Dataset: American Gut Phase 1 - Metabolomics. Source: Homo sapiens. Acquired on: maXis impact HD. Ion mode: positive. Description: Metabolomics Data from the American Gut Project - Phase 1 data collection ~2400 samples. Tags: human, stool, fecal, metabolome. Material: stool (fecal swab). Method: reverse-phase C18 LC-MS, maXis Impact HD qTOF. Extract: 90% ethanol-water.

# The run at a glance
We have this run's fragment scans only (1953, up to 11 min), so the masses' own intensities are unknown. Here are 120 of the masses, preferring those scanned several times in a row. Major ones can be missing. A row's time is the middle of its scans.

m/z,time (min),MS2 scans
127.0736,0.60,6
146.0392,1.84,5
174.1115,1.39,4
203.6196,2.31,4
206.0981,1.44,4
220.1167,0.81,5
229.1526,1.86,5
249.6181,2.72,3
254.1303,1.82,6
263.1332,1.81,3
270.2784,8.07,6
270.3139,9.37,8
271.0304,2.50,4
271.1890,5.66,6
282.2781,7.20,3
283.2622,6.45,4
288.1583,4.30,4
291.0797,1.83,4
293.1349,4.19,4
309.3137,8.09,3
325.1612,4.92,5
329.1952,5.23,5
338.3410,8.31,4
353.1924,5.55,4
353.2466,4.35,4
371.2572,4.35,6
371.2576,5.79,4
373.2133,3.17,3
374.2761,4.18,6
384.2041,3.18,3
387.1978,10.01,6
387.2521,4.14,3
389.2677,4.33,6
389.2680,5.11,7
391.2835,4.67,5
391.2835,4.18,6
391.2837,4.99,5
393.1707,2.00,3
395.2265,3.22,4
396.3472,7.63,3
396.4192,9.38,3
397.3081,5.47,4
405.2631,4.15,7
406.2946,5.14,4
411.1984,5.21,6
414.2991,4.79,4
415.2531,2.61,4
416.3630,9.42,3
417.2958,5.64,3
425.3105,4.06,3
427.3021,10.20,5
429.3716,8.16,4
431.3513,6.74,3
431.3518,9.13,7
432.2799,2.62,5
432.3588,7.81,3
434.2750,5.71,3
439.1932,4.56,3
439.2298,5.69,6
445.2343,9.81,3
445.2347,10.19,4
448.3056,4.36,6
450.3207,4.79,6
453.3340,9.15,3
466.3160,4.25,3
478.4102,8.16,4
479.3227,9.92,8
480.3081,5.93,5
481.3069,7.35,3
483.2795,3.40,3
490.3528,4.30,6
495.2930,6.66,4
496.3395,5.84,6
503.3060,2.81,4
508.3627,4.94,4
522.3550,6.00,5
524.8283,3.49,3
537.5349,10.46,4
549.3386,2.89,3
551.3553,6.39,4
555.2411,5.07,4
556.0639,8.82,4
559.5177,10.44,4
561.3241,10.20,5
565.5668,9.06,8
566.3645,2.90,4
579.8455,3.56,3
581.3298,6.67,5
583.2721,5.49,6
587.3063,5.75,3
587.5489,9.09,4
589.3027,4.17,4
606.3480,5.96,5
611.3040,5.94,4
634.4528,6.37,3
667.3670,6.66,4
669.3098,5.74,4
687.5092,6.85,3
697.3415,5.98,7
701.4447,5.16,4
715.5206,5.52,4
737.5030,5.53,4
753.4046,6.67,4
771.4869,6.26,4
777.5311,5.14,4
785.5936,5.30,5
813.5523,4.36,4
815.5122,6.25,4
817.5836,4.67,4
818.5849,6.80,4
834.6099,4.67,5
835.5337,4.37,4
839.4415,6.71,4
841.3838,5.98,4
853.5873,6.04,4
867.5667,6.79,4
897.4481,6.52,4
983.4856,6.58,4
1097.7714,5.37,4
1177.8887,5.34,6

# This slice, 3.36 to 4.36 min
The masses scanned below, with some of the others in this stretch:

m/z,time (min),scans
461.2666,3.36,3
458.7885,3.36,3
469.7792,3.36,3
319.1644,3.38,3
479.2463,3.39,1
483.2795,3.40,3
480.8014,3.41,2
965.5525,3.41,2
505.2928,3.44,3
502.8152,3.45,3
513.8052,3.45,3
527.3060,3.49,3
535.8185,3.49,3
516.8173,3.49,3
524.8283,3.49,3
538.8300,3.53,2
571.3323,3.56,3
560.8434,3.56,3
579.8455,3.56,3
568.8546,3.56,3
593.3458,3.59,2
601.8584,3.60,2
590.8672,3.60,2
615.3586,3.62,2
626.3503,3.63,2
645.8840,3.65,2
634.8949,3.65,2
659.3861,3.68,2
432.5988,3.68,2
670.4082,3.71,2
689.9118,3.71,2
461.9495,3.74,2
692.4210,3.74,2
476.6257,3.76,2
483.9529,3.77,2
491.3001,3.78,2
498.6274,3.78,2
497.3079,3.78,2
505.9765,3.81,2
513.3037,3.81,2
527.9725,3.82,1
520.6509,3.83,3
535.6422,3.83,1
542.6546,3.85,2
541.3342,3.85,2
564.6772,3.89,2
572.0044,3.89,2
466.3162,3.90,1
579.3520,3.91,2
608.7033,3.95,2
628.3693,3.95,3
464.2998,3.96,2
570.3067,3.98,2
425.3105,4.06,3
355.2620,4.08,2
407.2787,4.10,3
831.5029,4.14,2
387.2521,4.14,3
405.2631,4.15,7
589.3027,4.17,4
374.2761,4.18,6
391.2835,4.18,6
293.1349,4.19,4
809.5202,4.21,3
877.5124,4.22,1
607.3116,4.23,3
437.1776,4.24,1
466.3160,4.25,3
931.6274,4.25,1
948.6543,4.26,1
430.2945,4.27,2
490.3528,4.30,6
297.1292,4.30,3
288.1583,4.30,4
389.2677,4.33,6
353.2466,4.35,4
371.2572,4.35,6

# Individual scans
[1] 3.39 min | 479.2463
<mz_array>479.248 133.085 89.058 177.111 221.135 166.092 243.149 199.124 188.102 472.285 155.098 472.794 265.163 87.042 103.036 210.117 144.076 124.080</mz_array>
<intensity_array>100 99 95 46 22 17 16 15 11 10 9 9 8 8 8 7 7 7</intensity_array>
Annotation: Composition C20H40NaO11+; not identified further. Another ion of the same compound would help confirm this. Confidence 0.92.
Peaks: m/z 479.248 C20H40NaO11+ precursor; m/z 265.163 C12H25O6+; m/z 177.111 C8H17O4+; m/z 133.085 C6H13O3+; m/z 89.058 C4H9O2+; m/z 87.042 C4H7O2+

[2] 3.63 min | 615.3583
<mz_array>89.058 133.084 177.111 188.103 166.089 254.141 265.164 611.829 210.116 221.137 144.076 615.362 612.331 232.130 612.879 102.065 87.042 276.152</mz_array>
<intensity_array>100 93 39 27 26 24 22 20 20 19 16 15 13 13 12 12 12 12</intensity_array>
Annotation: Composition C28H55O14+; not identified further. Another ion of the same compound would help confirm this. Confidence 0.91.
Peaks: m/z 615.362 C28H55O14+ precursor; m/z 265.164 C12H25O6+; m/z 221.137 C10H21O5+; m/z 177.111 C8H17O4+; m/z 133.084 C6H13O3+; m/z 89.058 C4H9O2+

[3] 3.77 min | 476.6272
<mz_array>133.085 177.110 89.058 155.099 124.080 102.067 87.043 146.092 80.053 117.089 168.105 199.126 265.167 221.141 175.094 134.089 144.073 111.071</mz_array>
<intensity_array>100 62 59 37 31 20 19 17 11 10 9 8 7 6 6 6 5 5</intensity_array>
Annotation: By mass alone: 89.058 C4H9O2+, 87.043 C4H7O2+. Formula: undetermined. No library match.

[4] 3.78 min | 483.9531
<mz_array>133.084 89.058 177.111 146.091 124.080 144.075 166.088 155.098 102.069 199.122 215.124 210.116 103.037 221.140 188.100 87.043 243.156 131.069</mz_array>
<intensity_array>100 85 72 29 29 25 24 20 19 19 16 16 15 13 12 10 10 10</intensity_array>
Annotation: By mass alone: 144.075 C5H10N3O2+, 89.058 C4H9O2+, 87.043 C4H7O2+. Formula: undetermined. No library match.

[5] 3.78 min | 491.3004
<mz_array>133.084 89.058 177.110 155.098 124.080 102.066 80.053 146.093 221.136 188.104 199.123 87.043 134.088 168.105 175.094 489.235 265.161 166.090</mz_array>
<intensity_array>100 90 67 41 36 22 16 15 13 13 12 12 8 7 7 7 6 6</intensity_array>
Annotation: Best ion formula, uncertain: C28H43O7+. Another ion of the same compound would help confirm this. Confidence 0.64.
Peaks: m/z 175.094 C8H15O4+; m/z 87.043 C4H7O2+

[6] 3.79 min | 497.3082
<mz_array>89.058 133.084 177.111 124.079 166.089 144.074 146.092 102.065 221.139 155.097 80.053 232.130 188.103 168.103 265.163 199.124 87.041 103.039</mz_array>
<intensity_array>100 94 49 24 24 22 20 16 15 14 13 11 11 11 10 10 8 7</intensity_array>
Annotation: Best ion formula, uncertain: C27H45O8+. A better scan would help confirm this. Confidence 0.60.
Peaks: m/z 265.163 C12H25O6+; m/z 103.039 C4H7O3+

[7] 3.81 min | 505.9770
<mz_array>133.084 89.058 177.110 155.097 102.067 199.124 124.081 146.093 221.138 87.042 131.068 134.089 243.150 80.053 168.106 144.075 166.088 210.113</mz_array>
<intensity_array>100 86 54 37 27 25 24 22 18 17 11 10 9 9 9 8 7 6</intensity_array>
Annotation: By mass alone: 144.075 C5H10N3O2+, 89.058 C4H9O2+. Formula: undetermined. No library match.

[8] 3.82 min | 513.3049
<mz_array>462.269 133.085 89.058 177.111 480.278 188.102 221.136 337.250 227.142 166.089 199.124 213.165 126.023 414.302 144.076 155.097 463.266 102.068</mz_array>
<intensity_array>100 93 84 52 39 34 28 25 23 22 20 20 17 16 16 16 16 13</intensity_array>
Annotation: Formula: undetermined. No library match.

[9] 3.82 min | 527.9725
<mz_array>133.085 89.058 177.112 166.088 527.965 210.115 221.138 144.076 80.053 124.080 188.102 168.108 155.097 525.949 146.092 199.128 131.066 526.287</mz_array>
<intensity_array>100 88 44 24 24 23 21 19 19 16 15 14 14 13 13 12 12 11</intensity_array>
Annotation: By mass alone: 89.058 C4H9O2+. Formula: undetermined. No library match.

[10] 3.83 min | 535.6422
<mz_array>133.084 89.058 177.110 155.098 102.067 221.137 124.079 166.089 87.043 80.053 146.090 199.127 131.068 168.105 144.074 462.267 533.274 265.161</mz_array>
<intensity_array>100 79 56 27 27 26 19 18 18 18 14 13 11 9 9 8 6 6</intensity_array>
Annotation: By mass alone: 146.090 C5H12N3O2+, 87.043 C4H7O2+. Formula: undetermined. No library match.

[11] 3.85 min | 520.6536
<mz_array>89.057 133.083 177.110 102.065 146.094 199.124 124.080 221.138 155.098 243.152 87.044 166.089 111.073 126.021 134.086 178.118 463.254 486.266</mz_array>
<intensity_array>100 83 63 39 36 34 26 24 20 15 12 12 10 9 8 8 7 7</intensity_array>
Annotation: By mass alone: 102.065 C3H8N3O+, 87.044 C4H7O2+. Formula: undetermined. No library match.

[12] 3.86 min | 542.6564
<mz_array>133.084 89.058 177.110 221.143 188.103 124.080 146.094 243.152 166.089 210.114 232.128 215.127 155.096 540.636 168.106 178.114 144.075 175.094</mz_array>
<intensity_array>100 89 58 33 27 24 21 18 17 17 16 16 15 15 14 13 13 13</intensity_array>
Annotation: By mass alone: 144.075 C5H10N3O2+, 89.058 C4H9O2+. Formula: undetermined. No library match.

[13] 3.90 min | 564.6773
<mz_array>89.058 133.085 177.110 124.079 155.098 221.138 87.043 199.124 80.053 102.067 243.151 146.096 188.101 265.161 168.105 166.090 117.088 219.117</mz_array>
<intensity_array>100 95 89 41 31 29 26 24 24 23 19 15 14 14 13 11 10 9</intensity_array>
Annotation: By mass alone: 146.096 C10H12N+, 89.058 C4H9O2+, 87.043 C4H7O2+. Formula: undetermined. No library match.

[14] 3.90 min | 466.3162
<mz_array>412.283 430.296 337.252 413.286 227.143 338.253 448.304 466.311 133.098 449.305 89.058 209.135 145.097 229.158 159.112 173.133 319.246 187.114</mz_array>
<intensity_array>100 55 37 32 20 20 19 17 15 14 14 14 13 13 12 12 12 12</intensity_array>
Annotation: glycocholic acid, CC(CCC(=O)NCC(=O)O)C1CCC2C3C(O)CC4CC(O)CCC4(C)C3CC(O)C12C or a close isomer (C26H43NO6, [M+H]+). Confidence 0.96.
Peaks: m/z 466.311 C26H44NO6+ precursor; m/z 448.304 C26H42NO5+ loss of H2O; m/z 430.296 C26H40NO4+ loss of 2 H2O; m/z 412.283 C26H38NO3+ loss of 3 H2O; m/z 338.253 C16H36NO6+; m/z 337.252 C24H33O+; m/z 319.246 C17H35O5+; m/z 229.158 C16H21O+; m/z 227.143 C16H19O+; m/z 173.133 C13H17+
Possible structures for C26H43NO6 [M+H]+ (probability): glycocholic acid, CC(CCC(=O)NCC(=O)O)C1CCC2C3C(O)CC4CC(O)CCC4(C)C3CC(O)C12C, p=0.48; CC(CCC(=O)NCC(=O)O)C1CCC2C3(O)CCC4CC(O)CCC4(C)C3CC(O)C12C, p=0.07; glycohyocholic acid, CC(CCC(=O)NCC(=O)O)C1CCC2C3C(O)C(O)C4CC(O)CCC4(C)C3CCC12C, p=0.05; other, p=0.40

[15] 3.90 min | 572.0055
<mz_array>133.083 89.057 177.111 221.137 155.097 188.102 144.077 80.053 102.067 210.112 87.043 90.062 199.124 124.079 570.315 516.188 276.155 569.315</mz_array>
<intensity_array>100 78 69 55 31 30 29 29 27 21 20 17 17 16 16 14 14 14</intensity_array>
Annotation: By mass alone: 87.043 C4H7O2+. Formula: undetermined. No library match.

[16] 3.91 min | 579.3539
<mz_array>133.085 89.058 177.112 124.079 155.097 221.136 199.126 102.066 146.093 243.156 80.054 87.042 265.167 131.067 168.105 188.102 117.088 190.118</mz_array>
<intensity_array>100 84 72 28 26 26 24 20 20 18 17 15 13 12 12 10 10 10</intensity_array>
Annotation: Best ion formula, uncertain: C32H51O9+. A better scan would help confirm this. Confidence 0.87.
Peaks: m/z 243.156 C13H23O4+; m/z 87.042 C4H7O2+

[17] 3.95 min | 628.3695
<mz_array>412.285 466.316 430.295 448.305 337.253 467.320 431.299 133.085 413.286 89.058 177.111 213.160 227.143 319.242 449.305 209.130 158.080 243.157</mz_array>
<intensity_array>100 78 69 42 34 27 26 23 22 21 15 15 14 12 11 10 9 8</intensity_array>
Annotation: Ion C32H54NO11+, likely [M+H]+ of C32H53NO11; structure open. Confidence 0.97.
Peaks: m/z 466.316 C26H44NO6+; m/z 448.305 C26H42NO5+; m/z 430.295 C26H40NO4+; m/z 337.253 C24H33O+; m/z 319.242 C24H31+; m/z 243.157 C13H23O4+; m/z 227.143 C16H19O+; m/z 209.130 C16H17+; m/z 177.111 C8H17O4+; m/z 158.080 C7H12NO3+; m/z 133.085 C6H13O3+; m/z 89.058 C4H9O2+
Possible structures for C32H53NO11 [M+H]+ (probability): CC(CCC(=O)NCC(=O)O)C1CCC2C3C(O)CC4CC(OC5OC(CO)C(O)C(O)C5O)CCC4(C)C3CC(O)C12C (in silico), p=0.08; CC(CCC(=O)NCC(=O)O)C1CCC2C3C(O)CC4CC(O)CCC4(C)C3CC(OC3OC(CO)C(O)C(O)C3O)C12C (in silico), p=0.05; CC(CCC(=O)NCC(=O)O)C1CCC2C3C(OC4OC(CO)C(O)C(O)C4O)CC4CC(O)CCC4(C)C3CC(O)C12C (in silico), p=0.03; other, p=0.84

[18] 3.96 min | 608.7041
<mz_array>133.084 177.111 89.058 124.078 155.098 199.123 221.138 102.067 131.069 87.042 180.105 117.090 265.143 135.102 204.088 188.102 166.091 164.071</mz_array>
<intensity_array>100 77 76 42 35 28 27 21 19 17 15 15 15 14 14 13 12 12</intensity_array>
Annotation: By mass alone: 89.058 C4H9O2+, 87.042 C4H7O2+. Formula: undetermined. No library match.

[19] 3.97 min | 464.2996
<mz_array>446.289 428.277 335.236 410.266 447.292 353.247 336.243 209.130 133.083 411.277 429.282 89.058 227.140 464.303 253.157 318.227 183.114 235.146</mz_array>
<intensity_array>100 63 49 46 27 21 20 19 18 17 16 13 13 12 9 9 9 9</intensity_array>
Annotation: Composition C26H42NO6+; not identified further. Confidence 1.00.
Peaks: m/z 464.303 C26H42NO6+ precursor; m/z 446.289 C26H40NO5+ loss of H2O; m/z 428.277 C26H38NO4+ loss of 2 H2O; m/z 410.266 C26H36NO3+ loss of 3 H2O; m/z 353.247 C24H33O2+; m/z 335.236 C24H31O+; m/z 318.227 C16H32NO5+; m/z 253.157 C18H21O+; m/z 235.146 C18H19+

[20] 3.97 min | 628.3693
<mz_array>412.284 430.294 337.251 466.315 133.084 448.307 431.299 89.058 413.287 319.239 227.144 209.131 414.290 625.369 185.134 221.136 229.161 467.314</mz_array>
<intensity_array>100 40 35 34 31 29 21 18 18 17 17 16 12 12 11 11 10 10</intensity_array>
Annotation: Ion C32H54NO11+, likely [M+H]+ of C32H53NO11; structure open.

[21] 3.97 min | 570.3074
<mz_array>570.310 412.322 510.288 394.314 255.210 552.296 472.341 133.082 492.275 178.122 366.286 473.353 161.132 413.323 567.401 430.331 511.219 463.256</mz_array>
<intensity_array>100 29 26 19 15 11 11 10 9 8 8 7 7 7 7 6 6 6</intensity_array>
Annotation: Best ion formula, uncertain: C29H48NO8S+. A better scan would help confirm this. Confidence 0.79.
Peaks: m/z 570.310 C29H48NO8S+ precursor; m/z 552.296 C29H46NO7S+ loss of H2O; m/z 510.288 C27H44NO6S+ loss of C2H4O2; m/z 492.275 C27H42NO5S+ loss of C2H6O3; m/z 472.341 C29H46NO4+ loss of H2O4S; m/z 255.210 C19H27+; m/z 178.122 C11H16NO+; m/z 161.132 C12H17+

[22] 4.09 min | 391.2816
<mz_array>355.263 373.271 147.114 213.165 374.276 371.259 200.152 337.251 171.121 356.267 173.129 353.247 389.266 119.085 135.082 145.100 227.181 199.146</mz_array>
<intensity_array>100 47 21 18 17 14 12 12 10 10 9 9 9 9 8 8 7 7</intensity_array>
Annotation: Best ion formula, uncertain: C24H39O4+. Confidence 0.80.
Peaks: m/z 373.271 C24H37O3+ loss of H2O; m/z 355.263 C24H35O2+ loss of 2 H2O; m/z 337.251 C24H33O+ loss of 3 H2O; m/z 199.146 C15H19+; m/z 145.100 C11H13+; m/z 119.085 C9H11+

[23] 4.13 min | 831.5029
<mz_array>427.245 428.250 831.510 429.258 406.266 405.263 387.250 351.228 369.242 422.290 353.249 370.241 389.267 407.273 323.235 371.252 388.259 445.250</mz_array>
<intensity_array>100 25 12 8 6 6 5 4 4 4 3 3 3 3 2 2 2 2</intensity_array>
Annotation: Composition C48H72NaO10+; not identified further. Confidence 0.91.
Peaks: m/z 405.263 C24H37O5+

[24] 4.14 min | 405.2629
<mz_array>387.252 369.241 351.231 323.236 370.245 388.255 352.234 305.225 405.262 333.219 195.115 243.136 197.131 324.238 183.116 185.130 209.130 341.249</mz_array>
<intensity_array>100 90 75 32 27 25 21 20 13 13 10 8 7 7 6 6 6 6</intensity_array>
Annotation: Level 2: 3a-7,12-diketo-cholanic-acid | C24H36O5 | [M+H]+ | CC(CCC(=O)O)C1CCC2C3C(=O)CC4CC(O)CCC4(C)C3CC(=O)C12C.
Peaks: m/z 405.262 C24H37O5+ precursor; m/z 387.252 C24H35O4+ loss of H2O; m/z 369.241 C24H33O3+ loss of 2 H2O; m/z 351.231 C24H31O2+ loss of 3 H2O; m/z 333.219 C24H29O+; m/z 323.236 C23H31O+; m/z 305.225 C23H29+; m/z 243.136 C16H19O2+; m/z 197.131 C15H17+; m/z 195.115 C15H15+

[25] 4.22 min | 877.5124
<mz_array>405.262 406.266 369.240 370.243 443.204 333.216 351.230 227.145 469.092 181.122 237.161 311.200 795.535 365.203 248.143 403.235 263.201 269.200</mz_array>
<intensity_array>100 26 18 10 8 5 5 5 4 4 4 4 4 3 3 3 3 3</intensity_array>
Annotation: Best ion formula, uncertain: C49H74NaO12+. Another ion of the same compound would help confirm this. Confidence 0.79.
Peaks: m/z 333.216 C22H30NaO+

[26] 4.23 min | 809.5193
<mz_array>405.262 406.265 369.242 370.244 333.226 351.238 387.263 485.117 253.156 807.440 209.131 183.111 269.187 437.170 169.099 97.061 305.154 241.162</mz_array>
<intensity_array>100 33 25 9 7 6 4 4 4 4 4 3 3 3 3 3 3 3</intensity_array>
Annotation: Comes out with scan 24, and the two masses fit one molecule, C24H36O5, as [M+H]+ there and [2M+H]+ here. The ion is then C48H73O10+.
Peaks: m/z 405.262 C24H37O5+; m/z 369.242 C24H33O3+; m/z 351.238 C17H35O7+; m/z 333.226 C17H33O6+

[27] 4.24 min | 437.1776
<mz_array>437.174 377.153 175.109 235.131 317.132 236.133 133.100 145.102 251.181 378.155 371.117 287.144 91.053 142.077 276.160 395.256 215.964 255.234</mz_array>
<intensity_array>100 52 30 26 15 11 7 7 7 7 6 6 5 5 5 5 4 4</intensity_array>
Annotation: Composition C20H30NaO9+; not identified further. Confidence 0.91.
Peaks: m/z 437.174 C20H30NaO9+ precursor; m/z 377.153 C18H26NaO7+ loss of C2H4O2; m/z 287.144 C12H24NaO6+; m/z 175.109 C10H16NaO+; m/z 133.100 C10H13+; m/z 91.053 C7H7+

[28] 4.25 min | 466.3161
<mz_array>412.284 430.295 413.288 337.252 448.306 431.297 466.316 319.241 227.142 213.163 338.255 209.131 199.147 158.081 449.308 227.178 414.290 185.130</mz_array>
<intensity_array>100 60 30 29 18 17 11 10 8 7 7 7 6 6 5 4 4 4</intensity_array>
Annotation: [M+H]+, C26H43NO6, C12CC(O)CCC1(C)C1CC(O)C3(C)C(C(C)CCC(=O)NCC(=O)O)CCC3C1C(O)C2, glycocholic acid [level 2].
Peaks: m/z 466.316 C26H44NO6+ precursor; m/z 448.306 C26H42NO5+ loss of H2O; m/z 430.295 C26H40NO4+ loss of 2 H2O; m/z 412.284 C26H38NO3+ loss of 3 H2O; m/z 337.252 C24H33O+; m/z 319.241 C24H31+; m/z 227.178 C17H23+; m/z 227.142 C16H19O+; m/z 213.163 C16H21+; m/z 209.131 C16H17+; m/z 199.147 C15H19+; m/z 185.130 C14H17+; m/z 158.081 C7H12NO3+ from *C(C)CCC(=O)NCC(=O)O

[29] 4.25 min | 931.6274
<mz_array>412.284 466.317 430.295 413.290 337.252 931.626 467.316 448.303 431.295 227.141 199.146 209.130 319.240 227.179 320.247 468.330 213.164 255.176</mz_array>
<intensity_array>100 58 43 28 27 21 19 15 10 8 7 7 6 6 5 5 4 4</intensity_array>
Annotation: Appears at about the same time as scan 28, and together they fit one molecule, C26H43NO6, as [M+H]+ there and [2M+H]+ here. That would make the ion C52H87N2O12+.
Peaks: m/z 931.626 C52H87N2O12+ precursor; m/z 468.330 C26H46NO6+; m/z 448.303 C26H42NO5+; m/z 412.284 C26H38NO3+; m/z 337.252 C24H33O+; m/z 319.240 C24H31+; m/z 227.179 C17H23+; m/z 227.141 C16H19O+; m/z 213.164 C16H21+; m/z 209.130 C16H17+; m/z 199.146 C15H19+

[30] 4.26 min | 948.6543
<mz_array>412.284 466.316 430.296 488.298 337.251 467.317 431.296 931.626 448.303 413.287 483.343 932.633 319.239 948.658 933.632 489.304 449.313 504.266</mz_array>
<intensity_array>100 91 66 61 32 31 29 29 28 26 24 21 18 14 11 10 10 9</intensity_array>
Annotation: Comes out with scan 28, and the two masses fit one molecule, C26H43NO6, as [M+H]+ there and [2M+NH4]+ here. That would make the ion C52H90N3O12+.
Peaks: m/z 948.658 C52H90N3O12+ precursor; m/z 931.626 C52H87N2O12+ loss of NH3; m/z 449.313 C29H41N2O2+; m/z 448.303 C26H42NO5+; m/z 431.296 C23H43O7+; m/z 412.284 C26H38NO3+; m/z 337.251 C24H33O+; m/z 319.239 C24H31+

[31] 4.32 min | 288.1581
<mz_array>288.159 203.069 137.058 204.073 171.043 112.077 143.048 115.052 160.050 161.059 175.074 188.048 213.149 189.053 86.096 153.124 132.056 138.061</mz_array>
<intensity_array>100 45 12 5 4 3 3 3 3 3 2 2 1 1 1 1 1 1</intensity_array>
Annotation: Composition C17H22NO3+; not identified further. Confidence 1.00. Class: Phenols.
Peaks: m/z 288.159 C17H22NO3+ precursor; m/z 203.069 C12H11O3+ loss of C5H11N; m/z 175.074 C11H11O2+; m/z 171.043 C11H7O2+; m/z 161.059 C10H9O2+; m/z 143.048 C10H7O+; m/z 137.058 C8H9O2+

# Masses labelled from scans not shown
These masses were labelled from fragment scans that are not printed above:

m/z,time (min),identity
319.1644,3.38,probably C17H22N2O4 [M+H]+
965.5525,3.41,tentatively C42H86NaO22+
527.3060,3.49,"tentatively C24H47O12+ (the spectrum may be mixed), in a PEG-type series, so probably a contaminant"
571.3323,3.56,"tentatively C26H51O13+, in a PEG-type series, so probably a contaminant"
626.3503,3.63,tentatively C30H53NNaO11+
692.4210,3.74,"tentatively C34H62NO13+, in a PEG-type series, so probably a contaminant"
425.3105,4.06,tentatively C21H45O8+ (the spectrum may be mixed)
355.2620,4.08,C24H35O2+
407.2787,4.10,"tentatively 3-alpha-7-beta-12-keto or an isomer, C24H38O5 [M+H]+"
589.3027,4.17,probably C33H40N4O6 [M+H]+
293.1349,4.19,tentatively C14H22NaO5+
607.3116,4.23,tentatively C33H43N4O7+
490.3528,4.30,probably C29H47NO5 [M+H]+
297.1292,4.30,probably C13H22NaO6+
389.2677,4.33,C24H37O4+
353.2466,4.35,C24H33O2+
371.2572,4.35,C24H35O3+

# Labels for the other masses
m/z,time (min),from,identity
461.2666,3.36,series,"probably an ethoxylated polymer, in a series with steps of C2H4O"
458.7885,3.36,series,"probably an ethoxylated polymer, in a series with steps of C2H4O"
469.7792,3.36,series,"probably an ethoxylated polymer, in a series with steps of C2H4O"
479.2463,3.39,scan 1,probably C20H40NaO11+
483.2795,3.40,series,"probably an ethoxylated polymer, in a series with steps of C2H4O"
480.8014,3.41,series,"probably an ethoxylated polymer, in a series with steps of C2H4O"
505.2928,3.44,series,"probably an ethoxylated polymer, in a series with steps of C2H4O"
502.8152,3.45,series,"probably an ethoxylated polymer, in a series with steps of C2H4O"
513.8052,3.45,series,"probably an ethoxylated polymer, in a series with steps of C2H4O"
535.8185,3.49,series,"probably an ethoxylated polymer, in a series with steps of C2H4O"
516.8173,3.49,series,"probably an ethoxylated polymer, in a series with steps of C2H4O"
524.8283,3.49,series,"probably an ethoxylated polymer, in a series with steps of C2H4O"
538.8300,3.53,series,"probably an ethoxylated polymer, in a series with steps of C2H4O"
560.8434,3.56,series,"probably an ethoxylated polymer, in a series with steps of C2H4O"
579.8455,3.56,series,"probably an ethoxylated polymer, in a series with steps of C2H4O"
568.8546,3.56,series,"probably an ethoxylated polymer, in a series with steps of C2H4O"
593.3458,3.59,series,"probably an ethoxylated polymer, in a series with steps of C2H4O"
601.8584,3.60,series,"probably an ethoxylated polymer, in a series with steps of C2H4O"
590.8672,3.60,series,"probably an ethoxylated polymer, in a series with steps of C2H4O"
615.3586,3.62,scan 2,"probably C28H55O14+, in a PEG-type series, so probably a contaminant"
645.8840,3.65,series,"probably an ethoxylated polymer, in a series with steps of C2H4O"
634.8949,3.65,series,"probably an ethoxylated polymer, in a series with steps of C2H4O"
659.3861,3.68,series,"probably an ethoxylated polymer, in a series with steps of C2H4O"
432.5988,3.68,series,"probably an ethoxylated polymer, in a series with steps of C2H4O"
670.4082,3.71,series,"probably an ethoxylated polymer, in a series with steps of C2H4O"
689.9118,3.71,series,"probably an ethoxylated polymer, in a series with steps of C2H4O"
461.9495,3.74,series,"probably an ethoxylated polymer, in a series with steps of C2H4O"
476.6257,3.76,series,"probably an ethoxylated polymer, in a series with steps of C2H4O"
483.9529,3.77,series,"probably an ethoxylated polymer, in a series with steps of C2H4O"
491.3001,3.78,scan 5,"tentatively C28H43O7+, in a PEG-type series, so probably a contaminant"
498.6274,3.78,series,"probably an ethoxylated polymer, in a series with steps of C2H4O"
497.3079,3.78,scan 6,"tentatively C27H45O8+, in a PEG-type series, so probably a contaminant"
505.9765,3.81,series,"probably an ethoxylated polymer, in a series with steps of C2H4O"
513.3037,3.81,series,"probably an ethoxylated polymer, in a series with steps of C2H4O"
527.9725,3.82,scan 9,unknown
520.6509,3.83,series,"probably an ethoxylated polymer, in a series with steps of C2H4O"
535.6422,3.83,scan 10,unknown
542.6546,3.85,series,"probably an ethoxylated polymer, in a series with steps of C2H4O"
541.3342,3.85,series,"probably an ethoxylated polymer, in a series with steps of C2H4O"
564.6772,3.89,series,"probably an ethoxylated polymer, in a series with steps of C2H4O"
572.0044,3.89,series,"probably an ethoxylated polymer, in a series with steps of C2H4O"
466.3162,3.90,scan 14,"glycocholic acid or an isomer, C26H43NO6 [M+H]+"
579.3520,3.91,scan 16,"tentatively C32H51O9+, in a PEG-type series, so probably a contaminant"
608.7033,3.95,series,"probably an ethoxylated polymer, in a series with steps of C2H4O"
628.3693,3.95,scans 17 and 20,probably C32H53NO11 [M+H]+
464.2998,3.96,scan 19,C26H42NO6+
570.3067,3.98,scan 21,tentatively C29H48NO8S+
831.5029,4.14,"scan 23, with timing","probably [2M+Na]+ of the molecule that gives 405.2631 (putatively 3a-7,12-diketo-cholanic-acid)"
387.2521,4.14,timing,"probably [M+H-H2O]+ of the molecule that gives 405.2631 (putatively 3a-7,12-diketo-cholanic-acid)"
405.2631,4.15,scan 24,"putatively 3a-7,12-diketo-cholanic-acid, C24H36O5 [M+H]+"
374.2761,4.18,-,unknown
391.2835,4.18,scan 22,tentatively C24H39O4+
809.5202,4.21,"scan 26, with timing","probably [2M+H]+ of the molecule that gives 405.2631 (putatively 3a-7,12-diketo-cholanic-acid)"
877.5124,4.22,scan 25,tentatively C49H74NaO12+
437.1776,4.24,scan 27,C20H30NaO9+
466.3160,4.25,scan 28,"putatively glycocholic acid, C26H43NO6 [M+H]+"
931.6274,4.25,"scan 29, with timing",probably [2M+H]+ of the molecule that gives 466.3160 (putatively glycocholic acid)
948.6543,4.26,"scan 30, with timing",probably [2M+NH4]+ of the molecule that gives 466.3160 (putatively glycocholic acid)
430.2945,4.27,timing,probably [M+H-2H2O]+ of the molecule that gives 466.3160 (putatively glycocholic acid)
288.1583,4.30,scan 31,C17H22NO3+

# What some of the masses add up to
- At 4.15 min, 4 masses probably come from one molecule, putatively 3a-7,12-diketo-cholanic-acid (C24H36O5): 405.2631 [M+H]+, 387.2521 [M+H-H2O]+, 809.5202 [2M+H]+ and 831.5029 [2M+Na]+.
- At 4.25 min, 4 masses probably come from one molecule, putatively glycocholic acid (C26H43NO6): 466.3160 [M+H]+, 430.2945 [M+H-2H2O]+, 931.6274 [2M+H]+ and 948.6543 [2M+NH4]+.